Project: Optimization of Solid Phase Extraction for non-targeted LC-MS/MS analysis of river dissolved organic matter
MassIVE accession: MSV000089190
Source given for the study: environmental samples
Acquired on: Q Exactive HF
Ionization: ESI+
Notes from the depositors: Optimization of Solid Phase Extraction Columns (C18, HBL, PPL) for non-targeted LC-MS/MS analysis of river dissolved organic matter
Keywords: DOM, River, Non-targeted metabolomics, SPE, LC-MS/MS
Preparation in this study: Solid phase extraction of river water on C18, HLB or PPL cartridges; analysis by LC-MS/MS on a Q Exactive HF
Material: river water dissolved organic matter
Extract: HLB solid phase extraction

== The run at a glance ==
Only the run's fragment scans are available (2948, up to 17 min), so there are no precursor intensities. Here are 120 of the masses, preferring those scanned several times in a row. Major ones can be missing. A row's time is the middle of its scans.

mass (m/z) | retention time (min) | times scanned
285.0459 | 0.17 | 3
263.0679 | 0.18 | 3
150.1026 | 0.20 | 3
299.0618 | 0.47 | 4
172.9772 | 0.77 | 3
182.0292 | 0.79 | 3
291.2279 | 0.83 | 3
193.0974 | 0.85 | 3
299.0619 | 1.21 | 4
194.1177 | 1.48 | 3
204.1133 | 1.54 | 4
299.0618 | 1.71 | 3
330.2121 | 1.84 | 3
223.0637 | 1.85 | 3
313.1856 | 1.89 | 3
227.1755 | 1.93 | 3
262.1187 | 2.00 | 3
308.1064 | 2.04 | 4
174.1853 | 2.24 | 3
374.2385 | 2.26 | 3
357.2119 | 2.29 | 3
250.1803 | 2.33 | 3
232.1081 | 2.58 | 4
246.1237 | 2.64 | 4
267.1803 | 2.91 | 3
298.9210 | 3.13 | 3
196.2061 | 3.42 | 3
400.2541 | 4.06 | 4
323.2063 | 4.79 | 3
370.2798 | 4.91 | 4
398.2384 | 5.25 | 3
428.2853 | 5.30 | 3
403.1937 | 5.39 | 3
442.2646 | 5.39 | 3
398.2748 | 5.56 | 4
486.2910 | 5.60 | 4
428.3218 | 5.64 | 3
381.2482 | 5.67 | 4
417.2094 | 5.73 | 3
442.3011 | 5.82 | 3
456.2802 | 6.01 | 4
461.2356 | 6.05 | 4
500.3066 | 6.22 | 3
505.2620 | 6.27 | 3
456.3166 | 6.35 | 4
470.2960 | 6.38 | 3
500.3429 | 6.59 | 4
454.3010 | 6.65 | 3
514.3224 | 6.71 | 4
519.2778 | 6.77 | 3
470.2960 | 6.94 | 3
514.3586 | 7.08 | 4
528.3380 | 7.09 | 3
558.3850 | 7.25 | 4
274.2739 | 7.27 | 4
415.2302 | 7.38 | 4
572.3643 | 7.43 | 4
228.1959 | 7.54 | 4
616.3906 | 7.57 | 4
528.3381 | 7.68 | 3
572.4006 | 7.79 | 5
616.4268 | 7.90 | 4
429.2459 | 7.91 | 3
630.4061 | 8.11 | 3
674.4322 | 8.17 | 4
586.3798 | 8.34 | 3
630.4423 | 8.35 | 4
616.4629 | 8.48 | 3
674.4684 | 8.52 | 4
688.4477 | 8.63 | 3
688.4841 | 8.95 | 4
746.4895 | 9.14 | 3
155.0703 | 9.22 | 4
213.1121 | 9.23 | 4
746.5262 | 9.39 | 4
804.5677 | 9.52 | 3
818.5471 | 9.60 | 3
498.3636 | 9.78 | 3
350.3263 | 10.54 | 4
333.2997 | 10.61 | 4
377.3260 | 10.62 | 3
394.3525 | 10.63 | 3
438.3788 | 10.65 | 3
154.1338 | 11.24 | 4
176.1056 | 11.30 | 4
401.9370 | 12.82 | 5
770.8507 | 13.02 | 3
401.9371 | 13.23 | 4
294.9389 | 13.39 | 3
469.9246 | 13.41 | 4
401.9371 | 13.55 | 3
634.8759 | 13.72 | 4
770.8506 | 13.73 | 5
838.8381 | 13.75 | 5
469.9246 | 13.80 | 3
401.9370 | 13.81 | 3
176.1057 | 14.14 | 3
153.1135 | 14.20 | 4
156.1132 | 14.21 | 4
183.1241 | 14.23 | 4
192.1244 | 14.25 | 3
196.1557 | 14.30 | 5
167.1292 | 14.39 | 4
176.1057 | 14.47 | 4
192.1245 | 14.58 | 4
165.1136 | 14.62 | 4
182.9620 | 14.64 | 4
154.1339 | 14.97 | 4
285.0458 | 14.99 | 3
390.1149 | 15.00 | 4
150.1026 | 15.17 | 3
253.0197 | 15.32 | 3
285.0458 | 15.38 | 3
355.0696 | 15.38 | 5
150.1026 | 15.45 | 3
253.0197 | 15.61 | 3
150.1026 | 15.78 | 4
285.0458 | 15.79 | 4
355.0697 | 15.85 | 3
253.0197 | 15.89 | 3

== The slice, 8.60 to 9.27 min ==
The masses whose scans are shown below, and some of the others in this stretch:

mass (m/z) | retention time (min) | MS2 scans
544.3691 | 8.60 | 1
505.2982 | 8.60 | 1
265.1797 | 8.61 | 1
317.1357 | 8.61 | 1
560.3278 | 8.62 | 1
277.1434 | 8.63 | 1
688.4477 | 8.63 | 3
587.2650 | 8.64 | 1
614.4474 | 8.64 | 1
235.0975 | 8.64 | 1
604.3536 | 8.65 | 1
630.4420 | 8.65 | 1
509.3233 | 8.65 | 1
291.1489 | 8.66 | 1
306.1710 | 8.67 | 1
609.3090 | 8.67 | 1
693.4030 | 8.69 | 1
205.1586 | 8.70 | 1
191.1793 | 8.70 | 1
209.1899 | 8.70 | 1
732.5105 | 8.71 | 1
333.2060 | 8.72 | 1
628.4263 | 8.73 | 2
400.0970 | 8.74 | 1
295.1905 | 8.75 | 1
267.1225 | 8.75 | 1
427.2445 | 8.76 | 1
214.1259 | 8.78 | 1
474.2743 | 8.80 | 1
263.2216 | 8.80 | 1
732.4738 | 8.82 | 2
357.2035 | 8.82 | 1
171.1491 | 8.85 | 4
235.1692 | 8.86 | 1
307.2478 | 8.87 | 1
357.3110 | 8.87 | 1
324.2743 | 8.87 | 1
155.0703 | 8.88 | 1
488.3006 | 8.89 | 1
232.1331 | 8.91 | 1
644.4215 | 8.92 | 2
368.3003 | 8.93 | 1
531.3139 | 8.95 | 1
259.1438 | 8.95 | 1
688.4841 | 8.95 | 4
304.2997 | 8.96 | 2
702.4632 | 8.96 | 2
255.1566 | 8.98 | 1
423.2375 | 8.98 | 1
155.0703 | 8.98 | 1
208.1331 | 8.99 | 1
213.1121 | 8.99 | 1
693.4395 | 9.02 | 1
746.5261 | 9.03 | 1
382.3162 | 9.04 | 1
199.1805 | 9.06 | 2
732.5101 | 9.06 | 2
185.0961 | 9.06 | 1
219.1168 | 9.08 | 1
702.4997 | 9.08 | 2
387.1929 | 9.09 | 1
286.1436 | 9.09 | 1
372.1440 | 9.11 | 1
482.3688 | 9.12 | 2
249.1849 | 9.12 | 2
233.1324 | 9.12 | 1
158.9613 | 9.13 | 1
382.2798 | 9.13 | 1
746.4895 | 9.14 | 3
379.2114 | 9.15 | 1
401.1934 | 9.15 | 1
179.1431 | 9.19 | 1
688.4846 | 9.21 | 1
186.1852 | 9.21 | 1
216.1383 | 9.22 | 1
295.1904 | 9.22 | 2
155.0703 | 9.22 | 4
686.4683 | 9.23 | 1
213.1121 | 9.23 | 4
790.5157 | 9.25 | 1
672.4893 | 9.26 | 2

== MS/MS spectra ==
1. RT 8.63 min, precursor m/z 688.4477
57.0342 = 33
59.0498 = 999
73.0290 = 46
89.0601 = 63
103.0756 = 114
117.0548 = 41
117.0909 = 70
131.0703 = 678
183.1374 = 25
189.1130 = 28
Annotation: Ion C32H66NO14+, likely [M+NH4]+ of C32H62O14; structure open. Likely class: Carboxylic acids and derivatives.
Assigned peaks: m/z 131.0703 C6H11O3+; m/z 117.0909 C6H13O2+; m/z 117.0548 C5H9O3+; m/z 103.0756 C5H11O2+; m/z 89.0601 C4H9O2+; m/z 73.0290 C3H5O2+; m/z 59.0498 C3H7O+

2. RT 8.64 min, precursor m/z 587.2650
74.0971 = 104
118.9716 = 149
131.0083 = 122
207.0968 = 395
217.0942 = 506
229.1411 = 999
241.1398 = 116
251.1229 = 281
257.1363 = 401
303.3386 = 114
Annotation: Unassigned.

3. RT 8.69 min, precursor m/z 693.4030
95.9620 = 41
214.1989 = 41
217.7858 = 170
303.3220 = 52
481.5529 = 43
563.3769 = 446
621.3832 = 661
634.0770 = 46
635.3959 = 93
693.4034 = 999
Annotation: Elutes with scan 1, and the two masses fit one molecule, C32H62O14, as [M+NH4]+ there and [M+Na]+ here. So this ion is probably C32H62NaO14+.
Assigned peaks: m/z 693.4034 C32H62NaO14+ precursor; m/z 621.3832 C29H58NaO12+ (C3H4O2 lost); m/z 563.3769 C27H56NaO10+

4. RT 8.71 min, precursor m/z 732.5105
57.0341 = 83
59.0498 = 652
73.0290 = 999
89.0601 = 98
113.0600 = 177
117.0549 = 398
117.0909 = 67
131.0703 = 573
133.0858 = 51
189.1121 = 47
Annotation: Ion formula probably C35H74NO14+. This spectrum alone may not be enough to confirm it.
Assigned peaks: m/z 189.1121 C9H17O4+; m/z 133.0858 C6H13O3+; m/z 131.0703 C6H11O3+; m/z 117.0909 C6H13O2+; m/z 117.0549 C5H9O3+; m/z 113.0600 C6H9O2+; m/z 89.0601 C4H9O2+; m/z 73.0290 C3H5O2+; m/z 59.0498 C3H7O+; m/z 57.0341 C3H5O+

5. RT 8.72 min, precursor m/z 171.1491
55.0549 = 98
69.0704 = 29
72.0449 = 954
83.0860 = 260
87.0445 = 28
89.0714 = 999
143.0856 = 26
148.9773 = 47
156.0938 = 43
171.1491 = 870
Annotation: Ion C9H19N2O+, likely [M+H]+ of C9H18N2O; structure open.
Assigned peaks: m/z 171.1491 C9H19N2O+ precursor; m/z 89.0714 C3H9N2O+ (C6H10 lost); m/z 83.0860 C6H11+ (C3H8N2O lost); m/z 72.0449 C3H6NO+ (C6H13N lost); m/z 55.0549 C4H7+
Possible structures for C9H18N2O [M+H]+ (probability): 3-Cyclohexyl-1,1-dimethylurea, CN(C)C(=O)NC1CCCCC1 24%; not listed 76%

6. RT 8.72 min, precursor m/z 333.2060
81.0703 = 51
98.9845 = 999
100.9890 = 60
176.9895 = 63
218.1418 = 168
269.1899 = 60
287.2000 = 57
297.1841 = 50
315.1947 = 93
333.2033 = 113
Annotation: Ion formula probably C20H29O4+. This ion alone may not settle the call. Much of the strong signal is not assigned to this ion.

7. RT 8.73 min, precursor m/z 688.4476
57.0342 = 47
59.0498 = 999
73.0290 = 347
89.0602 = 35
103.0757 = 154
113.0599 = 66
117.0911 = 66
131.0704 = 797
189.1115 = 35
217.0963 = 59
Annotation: Ion C32H66NO14+, likely [M+NH4]+ of C32H62O14; structure open.
Assigned peaks: m/z 131.0704 C6H11O3+; m/z 117.0911 C6H13O2+; m/z 113.0599 C6H9O2+; m/z 103.0757 C5H11O2+; m/z 73.0290 C3H5O2+; m/z 59.0498 C3H7O+; m/z 57.0342 C3H5O+

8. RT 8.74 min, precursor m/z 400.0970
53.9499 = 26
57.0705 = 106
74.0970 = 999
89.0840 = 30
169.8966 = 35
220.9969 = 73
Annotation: Low-mass fragments fit 74.0970 C4H12N+, 57.0705 C4H9+.

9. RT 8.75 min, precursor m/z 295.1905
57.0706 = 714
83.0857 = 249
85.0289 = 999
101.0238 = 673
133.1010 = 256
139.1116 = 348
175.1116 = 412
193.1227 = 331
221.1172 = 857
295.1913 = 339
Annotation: Ion C17H27O4+, likely [M+H]+ of C17H26O4; structure open.
Assigned peaks: m/z 295.1913 C17H27O4+ precursor; m/z 221.1172 C13H17O3+ (C4H10O lost); m/z 193.1227 C12H17O2+; m/z 175.1116 C12H15O+; m/z 139.1116 C9H15O+; m/z 133.1010 C10H13+; m/z 101.0238 C4H5O3+; m/z 85.0289 C4H5O2+; m/z 83.0857 C6H11+; m/z 57.0706 C4H9+

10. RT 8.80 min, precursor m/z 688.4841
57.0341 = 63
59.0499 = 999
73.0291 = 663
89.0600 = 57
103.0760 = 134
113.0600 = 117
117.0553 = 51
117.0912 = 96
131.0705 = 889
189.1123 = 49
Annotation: [M+NH4]+ of C33H66O13; best candidate, uncertain: CC(O)COC(C)COC(C)COC(C)COC(C)COC(C)COC(C)COC(C)COC(C)COC(C)COCCC(=O)O.
Assigned peaks: m/z 189.1123 C9H17O4+; m/z 131.0705 C6H11O3+; m/z 117.0912 C6H13O2+; m/z 117.0553 C5H9O3+; m/z 113.0600 C6H9O2+; m/z 103.0760 C5H11O2+; m/z 89.0600 C4H9O2+; m/z 73.0291 C3H5O2+; m/z 59.0499 C3H7O+; m/z 57.0341 C3H5O+
Possible structures for C33H66O13 [M+NH4]+ (probability): CC(O)COC(C)COC(C)COC(C)COC(C)COC(C)COC(C)COC(C)COC(C)COC(C)COCCC(=O)O 67%; not listed 33%

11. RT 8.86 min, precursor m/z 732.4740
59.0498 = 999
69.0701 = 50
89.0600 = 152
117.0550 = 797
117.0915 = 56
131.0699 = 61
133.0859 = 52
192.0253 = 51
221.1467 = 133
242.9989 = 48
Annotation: Low-mass fragments fit 133.0859 C6H13O3+, 117.0915 C6H13O2+, 117.0550 C5H9O3+, 89.0600 C4H9O2+. Possible markers: 89.0600 (polyethylene glycol unit).

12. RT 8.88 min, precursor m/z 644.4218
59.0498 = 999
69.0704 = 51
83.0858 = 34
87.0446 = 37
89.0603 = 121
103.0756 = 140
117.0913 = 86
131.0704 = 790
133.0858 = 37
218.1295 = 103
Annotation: Ion C30H62NO13+, likely [M+NH4]+ of C30H58O13; structure open.
Assigned peaks: m/z 131.0704 C6H11O3+; m/z 117.0913 C6H13O2+; m/z 103.0756 C5H11O2+; m/z 89.0603 C4H9O2+; m/z 69.0704 C5H9+; m/z 59.0498 C3H7O+

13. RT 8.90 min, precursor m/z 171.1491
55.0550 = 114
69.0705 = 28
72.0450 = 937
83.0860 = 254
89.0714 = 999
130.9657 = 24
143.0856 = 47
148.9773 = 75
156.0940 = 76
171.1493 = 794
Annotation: Ion C9H19N2O+, likely [M+H]+ of C9H18N2O; structure open.
Assigned peaks: m/z 171.1493 C9H19N2O+ precursor; m/z 89.0714 C3H9N2O+ (C6H10 lost); m/z 83.0860 C6H11+ (C3H8N2O lost); m/z 72.0450 C3H6NO+ (C6H13N lost); m/z 55.0550 C4H7+
Possible structures for C9H18N2O [M+H]+ (probability): 3-Cyclohexyl-1,1-dimethylurea, CN(C)C(=O)NC1CCCCC1 24%; not listed 76%

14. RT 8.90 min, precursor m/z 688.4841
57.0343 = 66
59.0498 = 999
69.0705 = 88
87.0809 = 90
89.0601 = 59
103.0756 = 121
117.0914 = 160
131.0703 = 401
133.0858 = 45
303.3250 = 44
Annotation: Ion C33H70NO13+, likely [M+NH4]+ of C33H66O13; structure open.
Assigned peaks: m/z 133.0858 C6H13O3+; m/z 131.0703 C6H11O3+; m/z 117.0914 C6H13O2+; m/z 103.0756 C5H11O2+; m/z 89.0601 C4H9O2+; m/z 87.0809 C5H11O+; m/z 69.0705 C5H9+; m/z 59.0498 C3H7O+; m/z 57.0343 C3H5O+
Possible structures for C33H66O13 [M+NH4]+ (probability): CC(O)COC(C)COC(C)COC(C)COC(C)COC(C)COC(C)COC(C)COC(C)COC(C)COC(C)C(=O)O (in silico) 10%; CC(O)COC(C)COC(C)COC(C)COC(C)COC(C)COC(C)COC(C)COC(C)COC(C)COCCC(=O)O 8%; not listed 82%

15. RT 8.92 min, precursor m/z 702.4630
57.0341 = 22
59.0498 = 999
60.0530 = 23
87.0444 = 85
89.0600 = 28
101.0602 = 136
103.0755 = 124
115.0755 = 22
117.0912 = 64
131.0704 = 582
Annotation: Ion C33H68NO14+, likely [M+NH4]+ of C33H64O14; structure open. Likely class: Carboxylic acids and derivatives.
Assigned peaks: m/z 131.0704 C6H11O3+; m/z 117.0912 C6H13O2+; m/z 103.0755 C5H11O2+; m/z 101.0602 C5H9O2+; m/z 87.0444 C4H7O2+; m/z 59.0498 C3H7O+

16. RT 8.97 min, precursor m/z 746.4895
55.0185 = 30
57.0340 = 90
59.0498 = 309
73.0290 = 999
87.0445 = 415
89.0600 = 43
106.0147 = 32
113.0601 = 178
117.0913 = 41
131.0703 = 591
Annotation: Ion formula probably C35H72NO15+.
Assigned peaks: m/z 131.0703 C6H11O3+; m/z 117.0913 C6H13O2+; m/z 113.0601 C6H9O2+; m/z 89.0600 C4H9O2+; m/z 87.0445 C4H7O2+; m/z 73.0290 C3H5O2+; m/z 59.0498 C3H7O+; m/z 57.0340 C3H5O+

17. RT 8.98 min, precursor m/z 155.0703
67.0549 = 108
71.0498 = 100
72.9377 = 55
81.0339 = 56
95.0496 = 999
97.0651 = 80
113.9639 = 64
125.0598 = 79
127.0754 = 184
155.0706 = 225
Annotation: The ion is C8H11O3+.
Assigned peaks: m/z 155.0706 C8H11O3+ precursor; m/z 127.0754 C7H11O2+ (CO lost); m/z 125.0598 C7H9O2+ (CH2O lost); m/z 97.0651 C6H9O+ (C2H2O2 lost); m/z 95.0496 C6H7O+ (C2H4O2 lost); m/z 81.0339 C5H5O+ (C3H6O2 lost); m/z 71.0498 C4H7O+ (C4H4O2 lost); m/z 67.0549 C5H7+ (C3H4O3 lost)

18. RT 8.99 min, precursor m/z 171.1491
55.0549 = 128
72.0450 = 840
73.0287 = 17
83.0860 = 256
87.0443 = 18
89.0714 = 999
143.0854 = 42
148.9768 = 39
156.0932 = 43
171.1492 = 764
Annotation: Ion C9H19N2O+, likely [M+H]+ of C9H18N2O; structure open.
Assigned peaks: m/z 171.1492 C9H19N2O+ precursor; m/z 89.0714 C3H9N2O+ (C6H10 lost); m/z 83.0860 C6H11+ (C3H8N2O lost); m/z 72.0450 C3H6NO+ (C6H13N lost); m/z 55.0549 C4H7+
Possible structures for C9H18N2O [M+H]+ (probability): 3-Cyclohexyl-1,1-dimethylurea, CN(C)C(=O)NC1CCCCC1 24%; not listed 76%

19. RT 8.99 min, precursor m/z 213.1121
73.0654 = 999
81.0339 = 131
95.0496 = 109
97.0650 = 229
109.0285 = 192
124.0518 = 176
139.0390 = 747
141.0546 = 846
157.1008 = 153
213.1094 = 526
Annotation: Low-mass fragments fit 141.0546 C7H9O3+, 139.0390 C7H7O3+, 109.0285 C6H5O2+, 97.0650 C6H9O+, 95.0496 C6H7O+, 81.0339 C5H5O+, 73.0654 C4H9O+.

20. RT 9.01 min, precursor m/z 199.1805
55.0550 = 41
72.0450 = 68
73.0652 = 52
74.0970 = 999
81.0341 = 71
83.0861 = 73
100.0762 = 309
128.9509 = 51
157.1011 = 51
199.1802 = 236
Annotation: Ion C11H23N2O+, likely [M+H]+ of C11H22N2O; structure open.
Assigned peaks: m/z 199.1802 C11H23N2O+ precursor; m/z 100.0762 C5H10NO+ (C6H13N lost); m/z 83.0861 C6H11+; m/z 81.0341 C5H5O+; m/z 74.0970 C4H12N+; m/z 73.0652 C4H9O+; m/z 72.0450 C3H6NO+; m/z 55.0550 C4H7+
Possible structures for C11H22N2O [M+H]+ (probability): 3-cyclohexyl-1,1-diethylurea, CCN(CC)C(=O)NC1CCCCC1 20%; not listed 80%

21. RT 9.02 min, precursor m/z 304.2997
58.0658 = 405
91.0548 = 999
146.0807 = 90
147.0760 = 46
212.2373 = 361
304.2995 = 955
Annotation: [M]+ of C21H38N: Benzododecinium, CCCCCCCCCCCC[N+](C)(C)Cc1ccccc1, or an isomer much like it.
Assigned peaks: m/z 304.2995 C21H38N+ precursor; m/z 212.2373 C14H30N+ (C7H8 lost); m/z 91.0548 C7H7+; m/z 58.0658 C3H8N+

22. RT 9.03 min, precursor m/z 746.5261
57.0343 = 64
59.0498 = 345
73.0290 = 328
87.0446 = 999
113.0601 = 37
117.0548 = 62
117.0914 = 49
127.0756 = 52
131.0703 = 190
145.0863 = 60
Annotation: Ion formula probably C36H76NO14+. This ion alone may not settle the call.
Assigned peaks: m/z 145.0863 C7H13O3+; m/z 131.0703 C6H11O3+; m/z 127.0756 C7H11O2+; m/z 117.0914 C6H13O2+; m/z 117.0548 C5H9O3+; m/z 87.0446 C4H7O2+; m/z 73.0290 C3H5O2+; m/z 59.0498 C3H7O+; m/z 57.0343 C3H5O+

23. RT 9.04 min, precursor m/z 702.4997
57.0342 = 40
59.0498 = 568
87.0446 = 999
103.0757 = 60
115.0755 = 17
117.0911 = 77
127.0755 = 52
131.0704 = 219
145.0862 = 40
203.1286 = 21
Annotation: Ion C34H72NO13+, likely [M+NH4]+ of C34H68O13; structure open.
Assigned peaks: m/z 131.0704 C6H11O3+; m/z 127.0755 C7H11O2+; m/z 117.0911 C6H13O2+; m/z 103.0757 C5H11O2+; m/z 87.0446 C4H7O2+; m/z 59.0498 C3H7O+

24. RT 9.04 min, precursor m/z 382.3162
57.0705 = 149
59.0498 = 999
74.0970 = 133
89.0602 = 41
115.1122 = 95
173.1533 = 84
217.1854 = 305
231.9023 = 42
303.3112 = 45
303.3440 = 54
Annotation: Ion C19H44NO6+, likely [M+NH4]+ of C19H40O6; structure open. Likely class: Organooxygen compounds.
Assigned peaks: m/z 173.1533 C10H21O2+; m/z 115.1122 C7H15O+; m/z 89.0602 C4H9O2+; m/z 59.0498 C3H7O+; m/z 57.0705 C4H9+
Possible structures for C19H40O6 [M+NH4]+ (probability): 5,8,11,14-tetramethyl-4,7,10,13,16-pentaoxaicosan-2-ol, CCCCOCC(C)OCC(C)OCC(C)OCC(C)OCC(C)O 12%; CCCCOC(C)COC(C)COC(C)COC(C)COC(C)CO 10%; CC(C)COC(C)COC(C)COC(C)COC(C)COC(C)CO 4%; not listed 74%

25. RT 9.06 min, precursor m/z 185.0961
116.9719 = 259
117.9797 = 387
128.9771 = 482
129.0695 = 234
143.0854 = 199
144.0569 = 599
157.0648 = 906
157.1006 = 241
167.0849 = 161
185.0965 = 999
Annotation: Ion formula probably C13H13O+. Possibly formed in the source.
Assigned peaks: m/z 185.0965 C13H13O+ precursor; m/z 167.0849 C13H11+ (H2O lost); m/z 157.1006 C12H13+ (CO lost); m/z 157.0648 C11H9O+ (C2H4 lost); m/z 144.0569 C10H8O+•; m/z 143.0854 C11H11+ (C2H2O lost); m/z 129.0695 C10H9+ (C3H4O lost)

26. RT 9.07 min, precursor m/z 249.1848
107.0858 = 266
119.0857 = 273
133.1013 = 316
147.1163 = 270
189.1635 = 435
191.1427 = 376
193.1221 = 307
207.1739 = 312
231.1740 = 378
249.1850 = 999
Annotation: The ion is C16H25O2+.
Assigned peaks: m/z 249.1850 C16H25O2+ precursor; m/z 231.1740 C16H23O+ (H2O lost); m/z 207.1739 C14H23O+ (C2H2O lost); m/z 193.1221 C12H17O2+ (C4H8 lost); m/z 191.1427 C13H19O+ (C3H6O lost); m/z 189.1635 C14H21+ (C2H4O2 lost); m/z 147.1163 C11H15+; m/z 133.1013 C10H13+; m/z 119.0857 C9H11+; m/z 107.0858 C8H11+

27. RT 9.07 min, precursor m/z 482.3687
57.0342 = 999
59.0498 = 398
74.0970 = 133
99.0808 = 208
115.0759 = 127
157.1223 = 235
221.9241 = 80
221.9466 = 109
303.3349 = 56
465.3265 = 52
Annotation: Ion C24H52NO8+, likely [M+NH4]+ of C24H48O8; structure open. Likely class: Organooxygen compounds.
Assigned peaks: m/z 157.1223 C9H17O2+; m/z 115.0759 C6H11O2+; m/z 99.0808 C6H11O+; m/z 59.0498 C3H7O+; m/z 57.0342 C3H5O+
Possible structures for C24H48O8 [M+NH4]+ (probability): C=CCOCC(C)OCC(C)OCC(C)OCC(C)OCC(C)OCC(C)OCC(C)O (in silico) 22%; not listed 78%

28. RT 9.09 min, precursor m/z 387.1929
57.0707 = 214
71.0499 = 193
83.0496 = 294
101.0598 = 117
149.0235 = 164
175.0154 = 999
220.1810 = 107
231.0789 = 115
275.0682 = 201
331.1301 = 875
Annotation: Ion formula probably C21H27N2O5+.
Assigned peaks: m/z 331.1301 C17H19N2O5+ (C4H8 lost); m/z 149.0235 C8H5O3+; m/z 101.0598 C5H9O2+; m/z 83.0496 C5H7O+; m/z 71.0499 C4H7O+; m/z 57.0707 C4H9+

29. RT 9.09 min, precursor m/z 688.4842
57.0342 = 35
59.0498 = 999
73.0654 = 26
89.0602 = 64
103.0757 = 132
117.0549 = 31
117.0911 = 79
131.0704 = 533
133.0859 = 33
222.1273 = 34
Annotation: Ion C33H70NO13+, likely [M+NH4]+ of C33H66O13; structure open. Likely class: Organooxygen compounds.
Assigned peaks: m/z 131.0704 C6H11O3+; m/z 117.0911 C6H13O2+; m/z 103.0757 C5H11O2+; m/z 89.0602 C4H9O2+; m/z 59.0498 C3H7O+
Possible structures for C33H66O13 [M+NH4]+ (probability): CC(O)COC(C)COC(C)COC(C)COC(C)COC(C)COC(C)COC(C)COC(C)COC(C)COC(C)C(=O)O (in silico) 10%; CC(O)COC(C)COC(C)COC(C)COC(C)COC(C)COC(C)COC(C)COC(C)COC(C)COCCC(=O)O 8%; not listed 82%

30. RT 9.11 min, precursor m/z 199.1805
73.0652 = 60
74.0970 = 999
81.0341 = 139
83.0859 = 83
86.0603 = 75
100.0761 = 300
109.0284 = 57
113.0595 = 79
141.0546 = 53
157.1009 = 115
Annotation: Ion C11H23N2O+, likely [M+H]+ of C11H22N2O; structure open.
Assigned peaks: m/z 100.0761 C5H10NO+ (C6H13N lost); m/z 86.0603 C4H8NO+; m/z 83.0859 C6H11+; m/z 81.0341 C5H5O+; m/z 74.0970 C4H12N+; m/z 73.0652 C4H9O+
Possible structures for C11H22N2O [M+H]+ (probability): 3-cyclohexyl-1,1-diethylurea, CCN(CC)C(=O)NC1CCCCC1 20%; not listed 80%

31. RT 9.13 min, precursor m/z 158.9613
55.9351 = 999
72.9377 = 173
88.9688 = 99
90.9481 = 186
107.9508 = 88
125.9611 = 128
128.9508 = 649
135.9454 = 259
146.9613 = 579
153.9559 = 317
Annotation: Likely salt cluster ion.

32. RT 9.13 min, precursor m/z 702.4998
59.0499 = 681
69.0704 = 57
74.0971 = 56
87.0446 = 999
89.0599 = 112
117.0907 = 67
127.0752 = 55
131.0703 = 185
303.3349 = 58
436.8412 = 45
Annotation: Ion C34H72NO13+, likely [M+NH4]+ of C34H68O13; structure open.
Assigned peaks: m/z 131.0703 C6H11O3+; m/z 127.0752 C7H11O2+; m/z 117.0907 C6H13O2+; m/z 89.0599 C4H9O2+; m/z 87.0446 C4H7O2+; m/z 69.0704 C5H9+; m/z 59.0499 C3H7O+

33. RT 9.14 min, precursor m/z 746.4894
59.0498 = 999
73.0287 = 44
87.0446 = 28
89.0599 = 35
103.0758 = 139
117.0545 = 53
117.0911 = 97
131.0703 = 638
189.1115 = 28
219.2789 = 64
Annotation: Ion formula probably C35H72NO15+.
Assigned peaks: m/z 131.0703 C6H11O3+; m/z 117.0911 C6H13O2+; m/z 117.0545 C5H9O3+; m/z 103.0758 C5H11O2+; m/z 73.0287 C3H5O2+; m/z 59.0498 C3H7O+

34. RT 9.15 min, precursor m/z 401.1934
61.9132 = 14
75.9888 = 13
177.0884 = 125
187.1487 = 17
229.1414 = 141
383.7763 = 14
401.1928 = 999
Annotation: Ion formula probably C21H30NaO6+.
Assigned peaks: m/z 401.1928 C21H30NaO6+ precursor; m/z 229.1414 C10H22NaO4+; m/z 187.1487 C14H19+; m/z 177.0884 C9H14NaO2+

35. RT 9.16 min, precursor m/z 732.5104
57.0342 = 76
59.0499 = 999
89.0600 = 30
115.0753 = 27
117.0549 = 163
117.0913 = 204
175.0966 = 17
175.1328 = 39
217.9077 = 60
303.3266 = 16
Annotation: Ion formula probably C35H74NO14+.
Assigned peaks: m/z 117.0913 C6H13O2+; m/z 117.0549 C5H9O3+; m/z 59.0499 C3H7O+; m/z 57.0342 C3H5O+
Possible structures for C35H70O14 [M+NH4]+ (probability): CC(O)COC(C)COC(C)COC(C)COC(C)COC(C)COC(C)COC(C)COC(C)COC(C)COC(C)COCC(=O)O (in silico) 10%; not listed 90%

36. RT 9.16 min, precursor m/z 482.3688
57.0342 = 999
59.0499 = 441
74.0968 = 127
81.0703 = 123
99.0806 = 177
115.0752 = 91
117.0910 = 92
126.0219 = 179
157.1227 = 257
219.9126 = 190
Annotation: Ion C24H52NO8+, likely [M+NH4]+ of C24H48O8; structure open.
Assigned peaks: m/z 157.1227 C9H17O2+; m/z 117.0910 C6H13O2+; m/z 115.0752 C6H11O2+; m/z 99.0806 C6H11O+; m/z 81.0703 C6H9+; m/z 59.0499 C3H7O+; m/z 57.0342 C3H5O+
Possible structures for C24H48O8 [M+NH4]+ (probability): C=CCOCC(C)OCC(C)OCC(C)OCC(C)OCC(C)OCC(C)OCC(C)O (in silico) 22%; not listed 78%

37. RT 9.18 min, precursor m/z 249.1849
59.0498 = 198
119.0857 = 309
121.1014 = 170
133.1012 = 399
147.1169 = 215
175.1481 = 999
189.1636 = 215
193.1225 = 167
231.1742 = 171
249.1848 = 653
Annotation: The ion is C16H25O2+.
Assigned peaks: m/z 249.1848 C16H25O2+ precursor; m/z 231.1742 C16H23O+ (H2O lost); m/z 193.1225 C12H17O2+ (C4H8 lost); m/z 189.1636 C14H21+ (C2H4O2 lost); m/z 175.1481 C13H19+ (C3H6O2 lost); m/z 147.1169 C11H15+; m/z 133.1012 C10H13+; m/z 121.1014 C9H13+; m/z 119.0857 C9H11+; m/z 59.0498 C3H7O+

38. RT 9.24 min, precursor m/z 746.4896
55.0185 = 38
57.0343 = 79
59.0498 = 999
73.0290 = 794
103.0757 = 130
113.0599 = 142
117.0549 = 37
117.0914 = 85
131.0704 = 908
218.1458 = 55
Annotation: Ion formula probably C35H72NO15+.
Assigned peaks: m/z 131.0704 C6H11O3+; m/z 117.0914 C6H13O2+; m/z 113.0599 C6H9O2+; m/z 103.0757 C5H11O2+; m/z 73.0290 C3H5O2+; m/z 59.0498 C3H7O+; m/z 57.0343 C3H5O+

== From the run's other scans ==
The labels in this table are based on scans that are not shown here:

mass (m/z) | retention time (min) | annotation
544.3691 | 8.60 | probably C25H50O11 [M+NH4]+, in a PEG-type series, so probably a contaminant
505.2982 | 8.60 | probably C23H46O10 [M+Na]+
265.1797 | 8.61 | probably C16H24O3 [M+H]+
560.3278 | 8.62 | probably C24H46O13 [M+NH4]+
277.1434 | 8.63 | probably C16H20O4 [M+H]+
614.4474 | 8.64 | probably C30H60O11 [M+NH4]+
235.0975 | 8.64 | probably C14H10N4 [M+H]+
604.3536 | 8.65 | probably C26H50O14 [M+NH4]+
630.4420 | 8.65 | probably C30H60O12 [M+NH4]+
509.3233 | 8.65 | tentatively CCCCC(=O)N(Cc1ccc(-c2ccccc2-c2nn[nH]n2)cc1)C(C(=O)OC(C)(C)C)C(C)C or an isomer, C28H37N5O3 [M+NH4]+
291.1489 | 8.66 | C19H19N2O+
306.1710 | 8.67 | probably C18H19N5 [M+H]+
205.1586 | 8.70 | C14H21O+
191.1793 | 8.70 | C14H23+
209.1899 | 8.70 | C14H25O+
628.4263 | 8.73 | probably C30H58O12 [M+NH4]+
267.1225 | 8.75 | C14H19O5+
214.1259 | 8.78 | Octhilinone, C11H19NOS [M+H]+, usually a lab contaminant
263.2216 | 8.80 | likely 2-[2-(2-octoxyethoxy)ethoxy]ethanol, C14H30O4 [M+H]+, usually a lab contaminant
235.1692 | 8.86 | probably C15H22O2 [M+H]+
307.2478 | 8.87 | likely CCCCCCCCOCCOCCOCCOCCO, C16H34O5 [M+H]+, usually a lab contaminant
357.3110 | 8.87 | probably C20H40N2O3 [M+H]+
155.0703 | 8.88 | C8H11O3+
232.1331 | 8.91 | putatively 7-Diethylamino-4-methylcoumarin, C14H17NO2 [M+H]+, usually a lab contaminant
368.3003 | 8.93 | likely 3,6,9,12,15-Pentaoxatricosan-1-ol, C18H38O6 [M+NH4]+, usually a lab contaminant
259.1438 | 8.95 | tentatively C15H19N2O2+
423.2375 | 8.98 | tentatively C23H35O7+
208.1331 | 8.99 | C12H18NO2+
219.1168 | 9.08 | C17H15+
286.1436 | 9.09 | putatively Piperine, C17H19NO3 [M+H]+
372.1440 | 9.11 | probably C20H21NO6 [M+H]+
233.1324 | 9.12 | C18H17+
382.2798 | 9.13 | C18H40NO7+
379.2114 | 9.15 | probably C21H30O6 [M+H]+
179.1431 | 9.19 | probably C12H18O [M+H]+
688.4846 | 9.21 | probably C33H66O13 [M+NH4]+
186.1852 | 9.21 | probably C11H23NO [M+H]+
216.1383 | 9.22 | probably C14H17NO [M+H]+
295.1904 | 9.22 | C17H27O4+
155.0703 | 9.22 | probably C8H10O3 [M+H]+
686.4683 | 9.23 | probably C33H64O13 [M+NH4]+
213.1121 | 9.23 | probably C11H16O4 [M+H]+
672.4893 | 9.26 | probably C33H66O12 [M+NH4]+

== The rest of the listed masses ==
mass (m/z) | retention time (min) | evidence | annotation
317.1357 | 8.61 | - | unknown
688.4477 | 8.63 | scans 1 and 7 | probably C32H62O14 [M+NH4]+
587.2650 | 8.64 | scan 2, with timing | probably [M+2Na-H]+ of the molecule that gives 560.3278 (C24H46O13)
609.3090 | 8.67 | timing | probably [M+Na]+ of the molecule that gives 604.3536 (C26H50O14)
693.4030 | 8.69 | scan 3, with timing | probably [M+Na]+ of the molecule that gives 688.4477 (C32H62O14)
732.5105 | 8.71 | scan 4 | tentatively C35H74NO14+
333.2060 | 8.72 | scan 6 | tentatively C20H29O4+ (the spectrum may be mixed)
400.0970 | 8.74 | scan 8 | unknown
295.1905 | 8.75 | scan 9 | probably C17H26O4 [M+H]+
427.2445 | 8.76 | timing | probably [2M+H]+ of the molecule that gives 214.1259 (Octhilinone), usually a lab contaminant
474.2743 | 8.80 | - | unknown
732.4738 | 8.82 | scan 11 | unknown
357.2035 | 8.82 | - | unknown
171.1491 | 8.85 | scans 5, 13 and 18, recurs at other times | probably C9H18N2O [M+H]+ (perhaps background, or a peak's tail)
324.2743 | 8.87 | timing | probably [M+NH4]+ of the molecule that gives 307.2478 (likely CCCCCCCCOCCOCCOCCOCCO), usually a lab contaminant
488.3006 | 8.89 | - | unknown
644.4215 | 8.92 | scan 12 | probably C30H58O13 [M+NH4]+
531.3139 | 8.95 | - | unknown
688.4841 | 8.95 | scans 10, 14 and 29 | tentatively CC(O)COC(C)COC(C)COC(C)COC(C)COC(C)COC(C)COC(C)COC(C)COC(C)COCCC(=O)O, C33H66O13 [M+NH4]+, usually a lab contaminant
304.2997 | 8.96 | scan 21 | Benzododecinium or an isomer, C21H38N [M]+, usually a lab contaminant
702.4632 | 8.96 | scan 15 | probably C33H64O14 [M+NH4]+
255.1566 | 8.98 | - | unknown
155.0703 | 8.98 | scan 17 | C8H11O3+
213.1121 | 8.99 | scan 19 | unknown
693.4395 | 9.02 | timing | probably [M+Na]+ of the molecule that gives 688.4841 (C33H66O13), usually a lab contaminant
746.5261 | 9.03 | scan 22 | tentatively C36H76NO14+
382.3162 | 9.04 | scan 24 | probably C19H40O6 [M+NH4]+
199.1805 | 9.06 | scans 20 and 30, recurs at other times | probably C11H22N2O [M+H]+ (perhaps background, or a peak's tail)
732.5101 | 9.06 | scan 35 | tentatively C35H74NO14+
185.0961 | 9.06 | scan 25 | tentatively C13H13O+
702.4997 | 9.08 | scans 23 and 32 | probably C34H68O13 [M+NH4]+
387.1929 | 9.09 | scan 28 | tentatively C21H27N2O5+
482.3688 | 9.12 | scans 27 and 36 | probably C24H48O8 [M+NH4]+
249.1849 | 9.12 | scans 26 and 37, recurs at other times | C16H25O2+ (perhaps background, or a peak's tail)
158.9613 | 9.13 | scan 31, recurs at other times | probably a salt cluster ion (perhaps background, or a peak's tail)
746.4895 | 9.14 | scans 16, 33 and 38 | tentatively C35H72NO15+
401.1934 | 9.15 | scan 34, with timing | probably [M+Na]+ of the molecule that gives 379.2114 (C21H30O6)
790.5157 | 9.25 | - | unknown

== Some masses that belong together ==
- At 8.62 min, 2 masses probably come from one molecule, C24H46O13: 560.3278 [M+NH4]+ and 587.2650 [M+2Na-H]+.
- At 8.63 min, 2 masses probably come from one molecule, C32H62O14: 688.4477 [M+NH4]+ and 693.4030 [M+Na]+.
- At 8.65 min, 2 masses probably come from one molecule, C26H50O14: 604.3536 [M+NH4]+ and 609.3090 [M+Na]+.
- At 8.78 min, 2 masses probably come from one molecule, Octhilinone (C11H19NOS), usually a lab contaminant: 214.1259 [M+H]+ and 427.2445 [2M+H]+.
- At 8.87 min, 2 masses probably come from one molecule, likely CCCCCCCCOCCOCCOCCOCCO (C16H34O5), usually a lab contaminant: 307.2478 [M+H]+ and 324.2743 [M+NH4]+.
- At 8.95 min, 2 masses probably come from one molecule, tentatively CC(O)COC(C)COC(C)COC(C)COC(C)COC(C)COC(C)COC(C)COC(C)COC(C)COCCC(=O)O (C33H66O13), usually a lab contaminant: 688.4841 [M+NH4]+ and 693.4395 [M+Na]+.
- At 9.15 min, 2 masses probably come from one molecule, C21H30O6: 379.2114 [M+H]+ and 401.1934 [M+Na]+.